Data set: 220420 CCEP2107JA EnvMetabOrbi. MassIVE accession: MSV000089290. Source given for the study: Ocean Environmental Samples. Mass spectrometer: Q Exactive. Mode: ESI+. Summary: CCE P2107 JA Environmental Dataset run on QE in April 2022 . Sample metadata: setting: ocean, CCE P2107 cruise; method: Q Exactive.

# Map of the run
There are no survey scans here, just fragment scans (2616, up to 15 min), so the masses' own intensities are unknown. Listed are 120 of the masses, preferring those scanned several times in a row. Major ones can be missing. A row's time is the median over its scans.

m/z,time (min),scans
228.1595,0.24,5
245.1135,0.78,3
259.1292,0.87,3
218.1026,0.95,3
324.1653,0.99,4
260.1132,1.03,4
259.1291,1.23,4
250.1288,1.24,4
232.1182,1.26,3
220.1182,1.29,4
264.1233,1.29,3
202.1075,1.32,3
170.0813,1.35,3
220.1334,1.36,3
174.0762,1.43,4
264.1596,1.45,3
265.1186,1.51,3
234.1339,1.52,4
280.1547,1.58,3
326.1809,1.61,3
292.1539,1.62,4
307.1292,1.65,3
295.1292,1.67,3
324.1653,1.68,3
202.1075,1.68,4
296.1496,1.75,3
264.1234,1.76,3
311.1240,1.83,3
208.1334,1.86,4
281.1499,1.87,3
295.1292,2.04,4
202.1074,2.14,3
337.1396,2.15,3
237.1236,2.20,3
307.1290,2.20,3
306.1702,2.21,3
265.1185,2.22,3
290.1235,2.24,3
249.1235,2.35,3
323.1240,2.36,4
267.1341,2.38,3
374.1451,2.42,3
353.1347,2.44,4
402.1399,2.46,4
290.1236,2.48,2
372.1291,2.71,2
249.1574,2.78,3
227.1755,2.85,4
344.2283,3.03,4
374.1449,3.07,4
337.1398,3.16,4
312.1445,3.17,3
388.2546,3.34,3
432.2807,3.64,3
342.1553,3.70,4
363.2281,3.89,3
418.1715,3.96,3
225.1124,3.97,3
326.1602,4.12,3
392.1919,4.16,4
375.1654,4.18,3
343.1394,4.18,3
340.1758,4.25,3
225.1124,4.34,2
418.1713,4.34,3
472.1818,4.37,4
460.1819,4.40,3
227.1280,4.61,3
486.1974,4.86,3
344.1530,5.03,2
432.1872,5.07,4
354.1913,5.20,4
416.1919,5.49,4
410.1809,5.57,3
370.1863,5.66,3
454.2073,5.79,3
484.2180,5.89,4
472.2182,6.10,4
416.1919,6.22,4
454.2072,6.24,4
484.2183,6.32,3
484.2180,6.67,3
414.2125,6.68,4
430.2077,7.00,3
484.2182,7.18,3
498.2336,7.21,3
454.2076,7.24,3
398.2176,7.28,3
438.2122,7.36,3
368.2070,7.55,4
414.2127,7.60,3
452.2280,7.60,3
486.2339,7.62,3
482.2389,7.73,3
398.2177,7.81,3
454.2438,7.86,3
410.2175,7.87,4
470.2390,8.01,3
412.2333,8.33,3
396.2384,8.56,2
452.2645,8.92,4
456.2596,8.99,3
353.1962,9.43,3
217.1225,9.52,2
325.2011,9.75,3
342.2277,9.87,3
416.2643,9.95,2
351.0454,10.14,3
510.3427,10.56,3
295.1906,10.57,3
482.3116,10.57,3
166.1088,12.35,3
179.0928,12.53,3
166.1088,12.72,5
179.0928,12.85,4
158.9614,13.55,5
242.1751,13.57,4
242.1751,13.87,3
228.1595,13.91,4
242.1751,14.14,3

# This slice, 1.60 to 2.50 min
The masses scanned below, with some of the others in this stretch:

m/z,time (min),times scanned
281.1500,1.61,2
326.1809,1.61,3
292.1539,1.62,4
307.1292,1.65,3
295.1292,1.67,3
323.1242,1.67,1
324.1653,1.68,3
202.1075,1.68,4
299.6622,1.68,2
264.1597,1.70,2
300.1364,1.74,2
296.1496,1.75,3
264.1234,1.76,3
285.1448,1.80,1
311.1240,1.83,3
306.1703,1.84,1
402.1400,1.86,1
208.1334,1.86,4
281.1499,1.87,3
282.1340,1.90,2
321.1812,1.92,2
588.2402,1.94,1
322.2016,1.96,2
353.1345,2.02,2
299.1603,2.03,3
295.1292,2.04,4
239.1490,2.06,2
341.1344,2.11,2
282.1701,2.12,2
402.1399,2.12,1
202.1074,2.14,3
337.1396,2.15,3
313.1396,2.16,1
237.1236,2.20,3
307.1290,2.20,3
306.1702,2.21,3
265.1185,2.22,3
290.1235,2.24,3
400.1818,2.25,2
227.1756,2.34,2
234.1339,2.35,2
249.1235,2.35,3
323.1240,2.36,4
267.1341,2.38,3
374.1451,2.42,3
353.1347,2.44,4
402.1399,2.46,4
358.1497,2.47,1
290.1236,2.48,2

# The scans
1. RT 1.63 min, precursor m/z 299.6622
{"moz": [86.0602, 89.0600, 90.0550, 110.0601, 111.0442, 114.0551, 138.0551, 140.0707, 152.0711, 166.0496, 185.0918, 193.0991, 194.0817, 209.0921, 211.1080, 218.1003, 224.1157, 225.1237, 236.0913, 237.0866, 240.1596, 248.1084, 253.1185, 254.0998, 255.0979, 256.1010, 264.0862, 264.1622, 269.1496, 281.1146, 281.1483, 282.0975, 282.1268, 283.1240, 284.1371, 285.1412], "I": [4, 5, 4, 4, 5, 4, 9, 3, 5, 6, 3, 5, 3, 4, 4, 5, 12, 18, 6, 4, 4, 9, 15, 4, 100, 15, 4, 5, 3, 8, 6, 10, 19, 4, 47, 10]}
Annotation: No annotation.

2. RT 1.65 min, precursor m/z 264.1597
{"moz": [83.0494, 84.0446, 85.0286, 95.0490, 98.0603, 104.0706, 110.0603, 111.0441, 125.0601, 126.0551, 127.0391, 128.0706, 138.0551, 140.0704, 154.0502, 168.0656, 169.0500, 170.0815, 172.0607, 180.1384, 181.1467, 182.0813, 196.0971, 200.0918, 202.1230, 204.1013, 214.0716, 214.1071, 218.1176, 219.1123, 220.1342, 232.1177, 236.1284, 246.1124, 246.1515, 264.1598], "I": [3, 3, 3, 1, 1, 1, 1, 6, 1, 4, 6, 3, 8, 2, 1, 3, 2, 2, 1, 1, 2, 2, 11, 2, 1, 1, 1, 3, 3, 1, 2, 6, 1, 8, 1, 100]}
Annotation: Best ion formula, uncertain: C15H22NO3+. (p = 0.81).
Peak formulas, by exact mass: 264.1598 C15H22NO3+ (precursor); 236.1284 C13H18NO3+ (loss of C2H4); 220.1342 C13H18NO2+ (loss of C2H4O); 218.1176 C13H16NO2+ (loss of C2H6O); 204.1013 C12H14NO2+ (loss of C3H8O); 202.1230 C13H16NO+ (loss of C2H6O2); 196.0971 C10H14NO3+ (loss of C5H8); 182.0813 C9H12NO3+ (loss of C6H10); 180.1384 C11H18NO+ (loss of C4H4O2); 170.0815 C8H12NO3+ (loss of C7H10); 168.0656 C8H10NO3+ (loss of C7H12); 154.0502 C7H8NO3+ (loss of C8H14); 140.0704 C7H10NO2+ (loss of C8H12O); 138.0551 C7H8NO2+ (loss of C8H14O); 128.0706 C6H10NO2+ (loss of C9H12O); 127.0391 C6H7O3+ (loss of C9H15N); 126.0551 C6H8NO2+ (loss of C9H14O); 125.0601 C7H9O2+ (loss of C8H13NO); 111.0441 C6H7O2+ (loss of C9H15NO); 110.0603 C6H8NO+ (loss of C9H14O2); 104.0706 C4H10NO2+ (loss of C11H12O); 98.0603 C5H8NO+ (loss of C10H14O2); 95.0490 C6H7O+ (loss of C9H15NO2); 85.0286 C4H5O2+ (loss of C11H17NO); 84.0446 C4H6NO+ (loss of C11H16O2); 83.0494 C5H7O+ (loss of C10H15NO2)

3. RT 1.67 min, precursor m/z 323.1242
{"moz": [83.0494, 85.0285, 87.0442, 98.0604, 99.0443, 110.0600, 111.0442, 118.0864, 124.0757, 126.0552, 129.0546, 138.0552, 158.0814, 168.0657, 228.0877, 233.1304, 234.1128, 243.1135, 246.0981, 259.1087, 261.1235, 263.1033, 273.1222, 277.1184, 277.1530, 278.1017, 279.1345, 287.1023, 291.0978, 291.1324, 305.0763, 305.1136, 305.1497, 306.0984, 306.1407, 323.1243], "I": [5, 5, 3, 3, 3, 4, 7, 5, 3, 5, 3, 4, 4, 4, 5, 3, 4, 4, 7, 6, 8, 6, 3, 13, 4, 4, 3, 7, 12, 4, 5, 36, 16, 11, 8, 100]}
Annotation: Best ion formula, uncertain: C15H19N2O6+. (p = 0.73).
Peak formulas, by exact mass: 323.1243 C15H19N2O6+ (precursor); 306.0984 C15H16NO6+ (loss of NH3); 305.1136 C15H17N2O5+ (loss of H2O); 291.0978 C14H15N2O5+ (loss of CH4O); 287.1023 C15H15N2O4+ (loss of 2 H2O); 279.1345 C14H19N2O4+ (loss of CO2); 278.1017 C14H16NO5+ (loss of CH3NO); 277.1184 C14H17N2O4+ (loss of CH2O2); 263.1033 C13H15N2O4+ (loss of C2H4O2); 261.1235 C14H17N2O3+ (loss of CH2O3); 259.1087 C14H15N2O3+ (loss of CH2O2 + H2O); 246.0981 C10H16NO6+ (loss of C5H3N); 243.1135 C14H15N2O2+ (loss of CH4O4); 234.1128 C13H16NO3+ (loss of C2H3NO3); 228.0877 C10H14NO5+ (loss of C5H5NO); 168.0657 C8H10NO3+ (loss of C7H9NO3); 158.0814 C7H12NO3+ (loss of C8H7NO3); 138.0552 C7H8NO2+ (loss of C8H11NO4); 129.0546 C6H9O3+ (loss of C9H10N2O3); 126.0552 C6H8NO2+ (loss of C9H11NO4); 124.0757 C7H10NO+ (loss of C8H9NO5); 118.0864 C5H12NO2+; 111.0442 C6H7O2+; 110.0600 C6H8NO+; 99.0443 C5H7O2+; 98.0604 C5H8NO+; 87.0442 C4H7O2+; 85.0285 C4H5O2+; 83.0494 C5H7O+

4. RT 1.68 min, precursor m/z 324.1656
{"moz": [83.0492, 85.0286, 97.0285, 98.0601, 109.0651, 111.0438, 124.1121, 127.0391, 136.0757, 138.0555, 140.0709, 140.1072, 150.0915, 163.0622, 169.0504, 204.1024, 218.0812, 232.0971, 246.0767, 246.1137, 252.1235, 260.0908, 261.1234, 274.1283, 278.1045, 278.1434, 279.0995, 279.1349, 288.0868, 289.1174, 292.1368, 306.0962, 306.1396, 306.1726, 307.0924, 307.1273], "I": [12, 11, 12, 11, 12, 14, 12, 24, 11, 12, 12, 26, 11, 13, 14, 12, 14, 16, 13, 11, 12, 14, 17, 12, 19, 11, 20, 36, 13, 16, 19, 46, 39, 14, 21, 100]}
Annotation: Small ions: 140.1072 C8H14NO+, 124.1121 C8H14N+, 111.0438 C6H7O2+, 109.0651 C7H9O+, 98.0601 C5H8NO+, 97.0285 C5H5O2+, 85.0286 C4H5O2+, 83.0492 C5H7O+.

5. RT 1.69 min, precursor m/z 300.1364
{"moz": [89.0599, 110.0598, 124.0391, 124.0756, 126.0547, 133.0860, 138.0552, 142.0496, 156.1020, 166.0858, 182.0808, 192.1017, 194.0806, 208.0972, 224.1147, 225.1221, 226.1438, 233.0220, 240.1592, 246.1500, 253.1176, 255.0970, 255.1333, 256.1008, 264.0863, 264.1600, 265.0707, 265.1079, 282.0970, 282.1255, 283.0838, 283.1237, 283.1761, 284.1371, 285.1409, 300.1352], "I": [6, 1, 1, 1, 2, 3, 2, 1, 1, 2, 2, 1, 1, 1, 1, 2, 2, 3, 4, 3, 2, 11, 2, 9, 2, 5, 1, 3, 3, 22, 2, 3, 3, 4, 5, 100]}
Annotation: Neutral losses: H2O to 282.1255, HCl to 264.1600. Small ions: 156.1020 C8H14NO2+, 142.0496 C6H8NO3+, 138.0552 C7H8NO2+, 126.0547 C6H8NO2+, 124.0756 C7H10NO+, 124.0391 C6H6NO2+, 110.0598 C6H8NO+, 89.0599 C4H9O2+. Often a marker: 89.0599 (polyethylene glycol unit); isomers are possible.

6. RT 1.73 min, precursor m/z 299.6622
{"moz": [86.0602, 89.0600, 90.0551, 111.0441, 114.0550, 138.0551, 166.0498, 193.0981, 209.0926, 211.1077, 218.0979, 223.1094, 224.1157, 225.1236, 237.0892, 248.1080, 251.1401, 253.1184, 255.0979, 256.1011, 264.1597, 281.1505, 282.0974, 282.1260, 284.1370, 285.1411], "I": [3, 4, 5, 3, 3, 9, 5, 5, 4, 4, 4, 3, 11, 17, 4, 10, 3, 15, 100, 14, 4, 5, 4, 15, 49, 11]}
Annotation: Small ions: 90.0551 C3H8NO2+.

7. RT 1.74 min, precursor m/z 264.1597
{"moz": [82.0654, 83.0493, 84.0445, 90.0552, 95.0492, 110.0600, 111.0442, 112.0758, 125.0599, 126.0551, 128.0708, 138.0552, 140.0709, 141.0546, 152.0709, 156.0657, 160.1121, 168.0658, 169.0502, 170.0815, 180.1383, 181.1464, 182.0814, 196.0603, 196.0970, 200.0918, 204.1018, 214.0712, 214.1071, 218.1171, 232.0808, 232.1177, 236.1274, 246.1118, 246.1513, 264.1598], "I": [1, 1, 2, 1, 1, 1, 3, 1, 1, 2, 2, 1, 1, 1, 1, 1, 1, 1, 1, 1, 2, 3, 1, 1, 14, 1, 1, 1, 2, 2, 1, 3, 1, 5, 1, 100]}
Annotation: Best ion formula, uncertain: C15H22NO3+. (p = 0.81).
Peak formulas, by exact mass: 264.1598 C15H22NO3+ (precursor); 236.1274 C13H18NO3+ (loss of C2H4); 218.1171 C13H16NO2+ (loss of C2H6O); 204.1018 C12H14NO2+ (loss of C3H8O); 196.0970 C10H14NO3+ (loss of C5H8); 182.0814 C9H12NO3+ (loss of C6H10); 180.1383 C11H18NO+ (loss of C4H4O2); 170.0815 C8H12NO3+ (loss of C7H10); 168.0658 C8H10NO3+ (loss of C7H12); 160.1121 C11H14N+ (loss of C4H8O3); 156.0657 C7H10NO3+ (loss of C8H12); 152.0709 C8H10NO2+ (loss of C7H12O); 141.0546 C7H9O3+ (loss of C8H13N); 140.0709 C7H10NO2+ (loss of C8H12O); 138.0552 C7H8NO2+ (loss of C8H14O); 128.0708 C6H10NO2+ (loss of C9H12O); 126.0551 C6H8NO2+ (loss of C9H14O); 125.0599 C7H9O2+ (loss of C8H13NO); 112.0758 C6H10NO+ (loss of C9H12O2); 111.0442 C6H7O2+ (loss of C9H15NO); 110.0600 C6H8NO+ (loss of C9H14O2); 95.0492 C6H7O+ (loss of C9H15NO2); 90.0552 C3H8NO2+ (loss of C12H14O); 84.0445 C4H6NO+ (loss of C11H16O2); 83.0493 C5H7O+ (loss of C10H15NO2); 82.0654 C5H8N+ (loss of C10H14O3)

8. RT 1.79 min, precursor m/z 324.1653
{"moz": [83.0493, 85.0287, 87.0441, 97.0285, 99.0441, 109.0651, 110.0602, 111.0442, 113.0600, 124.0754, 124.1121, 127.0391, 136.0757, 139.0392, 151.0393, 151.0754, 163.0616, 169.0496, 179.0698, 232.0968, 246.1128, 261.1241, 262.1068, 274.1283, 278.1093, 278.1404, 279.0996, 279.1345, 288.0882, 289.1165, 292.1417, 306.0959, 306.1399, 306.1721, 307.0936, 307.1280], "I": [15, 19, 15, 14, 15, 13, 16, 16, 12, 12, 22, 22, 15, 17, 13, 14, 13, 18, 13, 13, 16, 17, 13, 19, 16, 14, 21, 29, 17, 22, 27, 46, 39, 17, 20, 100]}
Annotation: Best ion formula, uncertain: C13H26NO8+. This spectrum alone may not be enough to confirm it.

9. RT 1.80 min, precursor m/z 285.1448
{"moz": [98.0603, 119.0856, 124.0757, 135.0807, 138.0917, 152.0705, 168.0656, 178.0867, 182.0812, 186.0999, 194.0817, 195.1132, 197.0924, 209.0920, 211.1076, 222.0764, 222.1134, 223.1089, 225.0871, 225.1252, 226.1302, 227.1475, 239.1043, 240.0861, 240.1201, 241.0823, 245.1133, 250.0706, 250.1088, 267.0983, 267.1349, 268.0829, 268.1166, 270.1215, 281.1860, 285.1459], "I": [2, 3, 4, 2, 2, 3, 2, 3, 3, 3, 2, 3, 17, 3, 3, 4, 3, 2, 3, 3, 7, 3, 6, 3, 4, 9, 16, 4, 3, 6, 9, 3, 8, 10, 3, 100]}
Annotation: C13H21N2O5+; most likely C13H20N2O5 as [M+H]+. No structure assigned. (p = 0.88). Likely class: Carboxylic acids and derivatives.
Structure candidates for C13H20N2O5 [M+H]+, most likely first: Palythene, CC=CNC1=C(OC)C(=NCC(=O)O)CC(O)(CO)C1, p=22%; not listed, p=78%
Peak formulas, by exact mass: 285.1459 C13H21N2O5+ (precursor); 270.1215 C12H18N2O5+•; 267.1349 C13H19N2O4+ (loss of H2O); 245.1133 C10H17N2O5+ (loss of C3H4); 241.0823 C10H13N2O5+ (loss of C3H8); 240.0861 C11H14NO5+ (loss of C2H7N); 225.0871 C10H13N2O4+ (loss of C3H8O); 223.1089 C11H15N2O3+ (loss of C2H6O2); 222.1134 C12H16NO3+ (loss of CH5NO2); 222.0764 C11H12NO4+; 211.1076 C10H15N2O3+ (loss of C3H6O2); 209.0920 C10H13N2O3+ (loss of C3H8O2); 197.0924 C9H13N2O3+ (loss of C4H8O2); 195.1132 C10H15N2O2+ (loss of C3H6O3); 194.0817 C10H12NO3+ (loss of C3H9NO2); 182.0812 C9H12NO3+ (loss of C4H9NO2); 178.0867 C10H12NO2+ (loss of C3H9NO3); 168.0656 C8H10NO3+ (loss of C5H11NO2); 152.0705 C8H10NO2+ (loss of C5H11NO3); 138.0917 C8H12NO+ (loss of C5H9NO4); 135.0807 C9H11O+ (loss of C4H10N2O4); 124.0757 C7H10NO+ (loss of C6H11NO4); 119.0856 C9H11+ (loss of C4H10N2O5); 98.0603 C5H8NO+ (loss of C8H13NO4)

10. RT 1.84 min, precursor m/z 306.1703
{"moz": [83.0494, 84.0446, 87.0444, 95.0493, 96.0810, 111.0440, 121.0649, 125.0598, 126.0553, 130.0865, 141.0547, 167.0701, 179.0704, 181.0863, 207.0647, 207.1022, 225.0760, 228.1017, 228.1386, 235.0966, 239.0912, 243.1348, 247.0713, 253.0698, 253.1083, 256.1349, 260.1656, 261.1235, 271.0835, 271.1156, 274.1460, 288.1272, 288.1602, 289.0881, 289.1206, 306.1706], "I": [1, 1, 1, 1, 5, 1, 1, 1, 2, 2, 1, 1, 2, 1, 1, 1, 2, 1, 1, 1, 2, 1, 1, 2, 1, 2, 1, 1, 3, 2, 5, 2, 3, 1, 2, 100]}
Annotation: C17H24NO4+; most likely C17H23NO4 as [M+H]+. No structure assigned. (p = 0.86).
Structure candidates for C17H23NO4 [M+H]+, most likely first: COC1CC=C2CCN3CCCC4(O)COC(=O)C=C4C23C1, p=18%; not listed, p=82%
Peak formulas, by exact mass: 306.1706 C17H24NO4+ (precursor); 288.1602 C17H22NO3+ (loss of H2O); 260.1656 C16H22NO2+ (loss of CH2O2); 235.0966 C13H15O4+ (loss of C4H9N); 228.1386 C15H18NO+ (loss of C2H6O3); 228.1017 C14H14NO2+; 207.1022 C12H15O3+ (loss of C5H9NO); 207.0647 C11H11O4+ (loss of C6H13N); 181.0863 C10H13O3+ (loss of C7H11NO); 179.0704 C10H11O3+ (loss of C7H13NO); 167.0701 C9H11O3+ (loss of C8H13NO); 141.0547 C7H9O3+ (loss of C10H15NO); 130.0865 C6H12NO2+ (loss of C11H12O2); 126.0553 C6H8NO2+ (loss of C11H16O2); 125.0598 C7H9O2+ (loss of C10H15NO2); 121.0649 C8H9O+ (loss of C9H15NO3); 111.0440 C6H7O2+ (loss of C11H17NO2); 96.0810 C6H10N+; 95.0493 C6H7O+; 87.0444 C4H7O2+; 84.0446 C4H6NO+; 83.0494 C5H7O+

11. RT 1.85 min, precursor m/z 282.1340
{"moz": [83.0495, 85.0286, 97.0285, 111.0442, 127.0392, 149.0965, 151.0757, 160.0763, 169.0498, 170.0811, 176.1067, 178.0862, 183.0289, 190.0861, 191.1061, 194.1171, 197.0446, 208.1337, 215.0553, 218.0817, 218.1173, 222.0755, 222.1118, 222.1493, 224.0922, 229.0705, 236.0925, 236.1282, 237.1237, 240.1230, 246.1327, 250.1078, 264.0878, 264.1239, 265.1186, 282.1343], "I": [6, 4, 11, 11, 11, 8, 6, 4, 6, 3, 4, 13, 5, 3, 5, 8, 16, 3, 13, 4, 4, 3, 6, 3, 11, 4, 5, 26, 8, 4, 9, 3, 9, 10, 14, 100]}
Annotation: [M+H]+ of C14H19NO5; a weak lead is CC(=O)CC(C)NC(Cc1ccc(O)c(O)c1)C(=O)O or something close to it. (p = 0.69).
Peak formulas, by exact mass: 282.1343 C14H20NO5+ (precursor); 264.1239 C14H18NO4+ (loss of H2O); 250.1078 C13H16NO4+ (loss of CH4O); 240.1230 C12H18NO4+ (loss of C2H2O); 236.1282 C13H18NO3+ (loss of CH2O2); 236.0925 C12H14NO4+ (loss of C2H6O); 224.0922 C11H14NO4+ (loss of C3H6O); 222.1118 C12H16NO3+ (loss of C2H4O2); 222.0755 C11H12NO4+ (loss of C3H8O); 218.1173 C13H16NO2+ (loss of CH2O2 + H2O); 218.0817 C12H12NO3+; 208.1337 C12H18NO2+ (loss of C2H2O3); 197.0446 C9H9O5+ (loss of C5H11N); 194.1171 C11H16NO2+ (loss of C3H4O3); 191.1061 C12H15O2+ (loss of C2H5NO3); 190.0861 C11H12NO2+ (loss of C3H8O3); 183.0289 C8H7O5+ (loss of C6H13N); 178.0862 C10H12NO2+ (loss of C4H8O3); 176.1067 C11H14NO+ (loss of C3H6O4); 170.0811 C8H12NO3+ (loss of C6H8O2); 169.0498 C8H9O4+ (loss of C6H11NO); 160.0763 C10H10NO+ (loss of C4H10O4); 151.0757 C9H11O2+ (loss of C5H9NO3); 149.0965 C10H13O+ (loss of C4H7NO4); 127.0392 C6H7O3+ (loss of C8H13NO2); 111.0442 C6H7O2+ (loss of C8H13NO3); 97.0285 C5H5O2+ (loss of C9H15NO3); 85.0286 C4H5O2+ (loss of C10H15NO3); 83.0495 C5H7O+ (loss of C9H13NO4)

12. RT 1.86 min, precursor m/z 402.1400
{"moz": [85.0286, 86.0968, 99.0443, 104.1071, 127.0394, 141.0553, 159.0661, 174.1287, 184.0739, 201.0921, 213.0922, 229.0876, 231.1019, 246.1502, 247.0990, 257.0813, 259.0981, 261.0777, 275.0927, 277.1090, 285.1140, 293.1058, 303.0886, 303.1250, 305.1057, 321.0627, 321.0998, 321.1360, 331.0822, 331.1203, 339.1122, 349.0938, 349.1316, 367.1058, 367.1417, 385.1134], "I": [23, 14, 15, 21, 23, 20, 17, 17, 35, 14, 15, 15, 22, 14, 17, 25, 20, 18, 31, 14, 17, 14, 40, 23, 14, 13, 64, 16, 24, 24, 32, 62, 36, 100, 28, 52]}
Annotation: Neutral losses: NH3 to 385.1134. Small ions: 127.0394 C6H7O3+, 104.1071 C5H14NO+, 99.0443 C5H7O2+, 86.0968 C5H12N+, 85.0286 C4H5O2+. Often a marker: 104.1071 (choline); isomers are possible.

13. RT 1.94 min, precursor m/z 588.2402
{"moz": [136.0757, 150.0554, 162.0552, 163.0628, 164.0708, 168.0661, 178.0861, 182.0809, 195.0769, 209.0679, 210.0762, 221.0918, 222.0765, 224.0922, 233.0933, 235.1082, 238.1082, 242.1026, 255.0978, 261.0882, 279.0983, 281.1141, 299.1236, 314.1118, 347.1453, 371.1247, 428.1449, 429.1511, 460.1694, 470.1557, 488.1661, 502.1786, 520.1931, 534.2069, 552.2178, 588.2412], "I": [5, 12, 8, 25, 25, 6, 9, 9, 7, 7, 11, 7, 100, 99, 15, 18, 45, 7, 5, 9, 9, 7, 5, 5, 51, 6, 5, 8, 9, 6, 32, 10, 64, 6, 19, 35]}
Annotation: Small ions: 168.0661 C8H10NO3+, 136.0757 C8H10NO+. Formula candidates: C25H38N3O13+ 0.16.

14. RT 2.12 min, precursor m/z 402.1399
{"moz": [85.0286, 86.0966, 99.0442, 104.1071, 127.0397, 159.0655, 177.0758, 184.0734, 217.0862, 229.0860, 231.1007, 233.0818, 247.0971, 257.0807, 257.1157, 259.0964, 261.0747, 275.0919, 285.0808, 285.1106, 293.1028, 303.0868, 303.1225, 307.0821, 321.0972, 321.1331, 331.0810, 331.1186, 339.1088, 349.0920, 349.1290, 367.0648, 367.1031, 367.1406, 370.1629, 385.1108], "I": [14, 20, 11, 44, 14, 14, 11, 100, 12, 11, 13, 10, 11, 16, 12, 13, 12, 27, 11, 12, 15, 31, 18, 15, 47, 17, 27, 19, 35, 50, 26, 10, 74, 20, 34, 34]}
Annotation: Neutral losses: H2O + NH3 to 367.1031. Formula candidates: C17H24NO10+ 0.87. Under C17H24NO10+: fragment formulas: 367.1031 C17H19O9+, 349.0920 C17H17O8+, 339.1088 C16H19O8+, 331.0810 C17H15O7+, 321.0972 C16H17O7+, 307.0821 C15H15O7+, 303.0868 C16H15O6+, 293.1028 C15H17O6+, 275.0919 C15H15O5+, 259.0964 C15H15O4+, 257.0807 C15H13O4+, 247.0971 C14H15O4+, 233.0818 C13H13O4+, 229.0860 C14H13O3+, 217.0862 C13H13O3+, 177.0758 C7H13O5+, 159.0655 C7H11O4+, 127.0397 C6H7O3+, 99.0442 C5H7O2+, 85.0286 C4H5O2+.

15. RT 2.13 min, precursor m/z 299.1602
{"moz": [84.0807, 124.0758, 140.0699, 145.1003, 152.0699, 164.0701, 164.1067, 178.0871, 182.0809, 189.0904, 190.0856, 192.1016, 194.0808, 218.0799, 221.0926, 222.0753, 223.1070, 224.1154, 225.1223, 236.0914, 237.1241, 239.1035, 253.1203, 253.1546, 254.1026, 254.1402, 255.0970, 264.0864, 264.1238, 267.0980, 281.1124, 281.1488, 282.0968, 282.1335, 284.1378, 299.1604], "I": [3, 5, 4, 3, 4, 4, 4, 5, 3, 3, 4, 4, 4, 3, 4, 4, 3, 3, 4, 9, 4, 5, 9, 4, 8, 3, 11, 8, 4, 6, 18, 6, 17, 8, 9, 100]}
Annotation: The ion is C14H23N2O5+. (p = 0.91).
Peak formulas, by exact mass: 299.1604 C14H23N2O5+ (precursor); 284.1378 C13H20N2O5+•; 282.1335 C14H20NO5+ (loss of NH3); 264.1238 C14H18NO4+ (loss of H2O + NH3); 255.0970 C11H15N2O5+ (loss of C3H8); 254.1026 C12H16NO5+ (loss of C2H7N); 253.1546 C13H21N2O3+ (loss of CH2O2); 239.1035 C11H15N2O4+ (loss of C3H8O); 237.1241 C12H17N2O3+ (loss of C2H6O2); 236.0914 C12H14NO4+; 224.1154 C11H16N2O3+•; 223.1070 C11H15N2O3+ (loss of C3H8O2); 221.0926 C11H13N2O3+; 194.0808 C10H12NO3+ (loss of C4H11NO2); 192.1016 C11H14NO2+ (loss of C3H9NO3); 190.0856 C11H12NO2+; 189.0904 C12H13O2+; 182.0809 C9H12NO3+ (loss of C5H11NO2); 178.0871 C10H12NO2+ (loss of C4H11NO3); 164.1067 C10H14NO+ (loss of C4H9NO4); 164.0701 C9H10NO2+ (loss of C5H13NO3); 152.0699 C8H10NO2+ (loss of C6H13NO3); 145.1003 C11H13+ (loss of C3H10N2O5); 140.0699 C7H10NO2+ (loss of C7H13NO3); 124.0758 C7H10NO+ (loss of C7H13NO4); 84.0807 C5H10N+

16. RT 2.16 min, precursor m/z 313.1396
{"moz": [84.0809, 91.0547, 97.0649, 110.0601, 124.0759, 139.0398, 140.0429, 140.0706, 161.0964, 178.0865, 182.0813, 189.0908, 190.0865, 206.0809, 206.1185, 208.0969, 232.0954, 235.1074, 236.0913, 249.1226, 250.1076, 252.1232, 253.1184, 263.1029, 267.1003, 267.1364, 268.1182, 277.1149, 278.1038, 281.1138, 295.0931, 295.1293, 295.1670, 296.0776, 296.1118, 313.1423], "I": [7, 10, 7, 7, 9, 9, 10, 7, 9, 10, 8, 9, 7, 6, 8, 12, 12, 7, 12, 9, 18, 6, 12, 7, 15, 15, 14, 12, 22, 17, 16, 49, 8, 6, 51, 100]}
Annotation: Neutral losses: H2O to 295.1293, CH4O to 281.1138, CH3NO to 268.1182, C2H4O2 to 253.1184. Small ions: 140.0706 C7H10NO2+, 124.0759 C7H10NO+, 110.0601 C6H8NO+, 97.0649 C6H9O+, 91.0547 C7H7+, 84.0809 C5H10N+. Often a marker: 91.0547 (benzyl or tropylium); isomers are possible.

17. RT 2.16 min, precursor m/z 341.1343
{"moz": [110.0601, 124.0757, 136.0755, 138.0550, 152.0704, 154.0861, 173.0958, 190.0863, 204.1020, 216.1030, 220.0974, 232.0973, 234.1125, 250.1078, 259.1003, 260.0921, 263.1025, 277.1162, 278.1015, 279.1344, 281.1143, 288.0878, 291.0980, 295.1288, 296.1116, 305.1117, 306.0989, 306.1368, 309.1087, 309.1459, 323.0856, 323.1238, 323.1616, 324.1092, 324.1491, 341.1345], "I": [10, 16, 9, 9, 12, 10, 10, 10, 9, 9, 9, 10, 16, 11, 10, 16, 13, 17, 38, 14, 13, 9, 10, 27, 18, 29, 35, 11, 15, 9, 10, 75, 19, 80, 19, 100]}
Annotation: The ion is C15H21N2O7+. (p = 0.99).
Peak formulas, by exact mass: 341.1345 C15H21N2O7+ (precursor); 323.1238 C15H19N2O6+ (loss of H2O); 309.1087 C14H17N2O6+ (loss of CH4O); 295.1288 C14H19N2O5+ (loss of CH2O2); 291.0980 C14H15N2O5+; 288.0878 C15H14NO5+ (loss of 2 H2O + NH3); 281.1143 C13H17N2O5+ (loss of C2H4O2); 279.1344 C14H19N2O4+ (loss of CH2O3); 263.1025 C13H15N2O4+ (loss of C2H6O3); 260.0921 C14H14NO4+; 250.1078 C13H16NO4+ (loss of C2H5NO3); 234.1125 C13H16NO3+ (loss of C2H5NO4); 232.0973 C13H14NO3+ (loss of C2H7NO4); 220.0974 C12H14NO3+ (loss of C3H7NO4); 216.1030 C13H14NO2+ (loss of C2H7NO5); 204.1020 C12H14NO2+ (loss of C3H7NO5); 190.0863 C11H12NO2+ (loss of C4H9NO5); 173.0958 C12H13O+ (loss of C3H8N2O6); 154.0861 C8H12NO2+ (loss of C7H9NO5); 152.0704 C8H10NO2+ (loss of C7H11NO5); 138.0550 C7H8NO2+; 136.0755 C8H10NO+; 124.0757 C7H10NO+; 110.0601 C6H8NO+

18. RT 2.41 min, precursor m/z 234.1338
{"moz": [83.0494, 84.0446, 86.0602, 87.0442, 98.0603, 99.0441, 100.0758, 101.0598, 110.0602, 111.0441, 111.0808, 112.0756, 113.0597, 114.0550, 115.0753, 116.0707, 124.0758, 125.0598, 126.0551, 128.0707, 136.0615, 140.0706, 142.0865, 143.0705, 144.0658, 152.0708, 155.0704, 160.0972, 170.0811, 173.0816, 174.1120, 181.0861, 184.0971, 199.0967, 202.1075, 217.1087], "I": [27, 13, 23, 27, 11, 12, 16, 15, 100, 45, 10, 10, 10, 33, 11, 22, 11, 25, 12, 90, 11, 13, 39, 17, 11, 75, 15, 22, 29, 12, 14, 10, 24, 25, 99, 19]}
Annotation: [M+H]+ of C10H19NO5; a weak lead is N-(4-hydroxy-5,6-dimethoxy-2-methyloxan-3-yl)acetamide, COC1OC(C)C(NC(C)=O)C(O)C1OC or something close to it. (p = 0.50). Likely class: Organooxygen compounds.
Peak formulas, by exact mass: 202.1075 C9H16NO4+ (loss of CH4O); 199.0967 C10H15O4+ (loss of H2O + NH3); 184.0971 C9H14NO3+; 181.0861 C10H13O3+ (loss of 2 H2O + NH3); 174.1120 C8H16NO3+ (loss of C2H4O2); 173.0816 C8H13O4+ (loss of C2H7NO); 170.0811 C8H12NO3+; 160.0972 C7H14NO3+ (loss of C3H6O2); 155.0704 C8H11O3+; 152.0708 C8H10NO2+; 144.0658 C6H10NO3+ (loss of C4H10O2); 143.0705 C7H11O3+ (loss of C3H9NO2); 142.0865 C7H12NO2+ (loss of C3H8O3); 140.0706 C7H10NO2+; 136.0615 C4H10NO4+ (loss of C6H10O); 128.0707 C6H10NO2+ (loss of C4H10O3); 126.0551 C6H8NO2+; 125.0598 C7H9O2+; 124.0758 C7H10NO+; 116.0707 C5H10NO2+ (loss of C5H10O3); 115.0753 C6H11O2+ (loss of C4H9NO3); 114.0550 C5H8NO2+ (loss of C5H12O3); 113.0597 C6H9O2+ (loss of C4H11NO3); 112.0756 C6H10NO+ (loss of C4H10O4); 111.0808 C7H11O+ (loss of C3H9NO4); 111.0441 C6H7O2+; 110.0602 C6H8NO+; 101.0598 C5H9O2+ (loss of C5H11NO3); 100.0758 C5H10NO+ (loss of C5H10O4); 99.0441 C5H7O2+ (loss of C5H13NO3); 98.0603 C5H8NO+ (loss of C5H12O4); 87.0442 C4H7O2+ (loss of C6H13NO3); 86.0602 C4H8NO+ (loss of C6H12O4); 84.0446 C4H6NO+ (loss of C6H14O4); 83.0494 C5H7O+ (loss of C5H13NO4)

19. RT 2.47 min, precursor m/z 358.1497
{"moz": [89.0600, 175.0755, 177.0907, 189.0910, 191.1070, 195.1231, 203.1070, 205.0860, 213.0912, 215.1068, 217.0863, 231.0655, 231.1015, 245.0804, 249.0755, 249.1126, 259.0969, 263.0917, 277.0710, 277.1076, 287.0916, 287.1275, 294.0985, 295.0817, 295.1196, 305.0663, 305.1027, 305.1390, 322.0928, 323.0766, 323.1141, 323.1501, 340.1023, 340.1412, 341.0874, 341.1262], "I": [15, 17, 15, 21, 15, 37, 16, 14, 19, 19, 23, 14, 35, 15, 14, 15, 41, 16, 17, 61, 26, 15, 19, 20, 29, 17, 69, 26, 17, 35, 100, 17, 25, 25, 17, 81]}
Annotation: C16H24NO8+; most likely C16H20O8 as [M+NH4]+. No structure assigned. (p = 0.97).
Peak formulas, by exact mass: 305.1027 C16H17O6+ (loss of 2 H2O + NH3); 295.0817 C14H15O7+; 294.0985 C14H16NO6+; 287.0916 C16H15O5+; 277.1076 C15H17O5+; 277.0710 C14H13O6+; 263.0917 C14H15O5+; 259.0969 C15H15O4+; 249.1126 C14H17O4+ (loss of C2H7NO4); 249.0755 C13H13O5+; 245.0804 C14H13O4+; 231.1015 C14H15O3+; 231.0655 C13H11O4+; 217.0863 C13H13O3+; 215.1068 C14H15O2+; 213.0912 C14H13O2+; 205.0860 C12H13O3+ (loss of C4H11NO5); 203.1070 C13H15O2+ (loss of C3H9NO6); 195.1231 C8H19O5+ (loss of C8H5NO3); 191.1070 C12H15O2+ (loss of C4H9NO6); 189.0910 C12H13O2+ (loss of C4H11NO6); 177.0907 C11H13O2+ (loss of C5H11NO6); 175.0755 C11H11O2+ (loss of C5H13NO6); 89.0600 C4H9O2+

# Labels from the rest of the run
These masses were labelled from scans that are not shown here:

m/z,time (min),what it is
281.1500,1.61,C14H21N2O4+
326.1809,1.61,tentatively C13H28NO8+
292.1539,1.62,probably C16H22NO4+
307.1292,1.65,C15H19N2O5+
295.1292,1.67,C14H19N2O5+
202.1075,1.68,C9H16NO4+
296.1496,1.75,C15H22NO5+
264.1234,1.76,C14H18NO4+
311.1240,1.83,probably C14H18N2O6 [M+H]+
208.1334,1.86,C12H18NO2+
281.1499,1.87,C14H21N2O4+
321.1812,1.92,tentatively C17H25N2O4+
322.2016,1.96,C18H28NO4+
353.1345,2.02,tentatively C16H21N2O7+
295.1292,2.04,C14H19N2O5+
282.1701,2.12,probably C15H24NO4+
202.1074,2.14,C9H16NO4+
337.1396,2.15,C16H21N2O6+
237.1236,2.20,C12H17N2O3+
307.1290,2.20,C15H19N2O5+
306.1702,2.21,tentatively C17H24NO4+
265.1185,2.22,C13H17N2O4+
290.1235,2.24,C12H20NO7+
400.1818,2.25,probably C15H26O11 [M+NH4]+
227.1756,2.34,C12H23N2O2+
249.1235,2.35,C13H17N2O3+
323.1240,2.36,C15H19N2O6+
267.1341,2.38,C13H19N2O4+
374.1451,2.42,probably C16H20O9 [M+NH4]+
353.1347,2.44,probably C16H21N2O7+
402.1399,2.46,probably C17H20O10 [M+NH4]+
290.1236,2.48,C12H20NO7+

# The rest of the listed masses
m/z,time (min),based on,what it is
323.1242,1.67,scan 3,tentatively C15H19N2O6+
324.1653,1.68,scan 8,tentatively C13H26NO8+
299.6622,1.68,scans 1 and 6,no label
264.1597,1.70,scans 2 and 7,tentatively C15H22NO3+
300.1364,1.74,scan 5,no label
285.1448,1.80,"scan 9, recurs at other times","probably C13H20N2O5 [M+H]+ (perhaps background, or a peak's tail)"
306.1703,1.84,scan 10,probably C17H23NO4 [M+H]+
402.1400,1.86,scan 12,no label
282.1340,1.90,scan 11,"tentatively CC(=O)CC(C)NC(Cc1ccc(O)c(O)c1)C(=O)O or an isomer, C14H19NO5 [M+H]+"
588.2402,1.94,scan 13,no label
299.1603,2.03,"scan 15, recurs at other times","C14H23N2O5+ (perhaps background, or a peak's tail)"
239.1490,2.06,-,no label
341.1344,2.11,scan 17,C15H21N2O7+
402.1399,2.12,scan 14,no label
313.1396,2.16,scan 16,no label
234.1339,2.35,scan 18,"tentatively N-(4-hydroxy-5,6-dimethoxy-2-methyloxan-3-yl)acetamide or an isomer, C10H19NO5 [M+H]+"
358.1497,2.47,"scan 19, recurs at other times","probably C16H20O8 [M+NH4]+ (perhaps background, or a peak's tail)"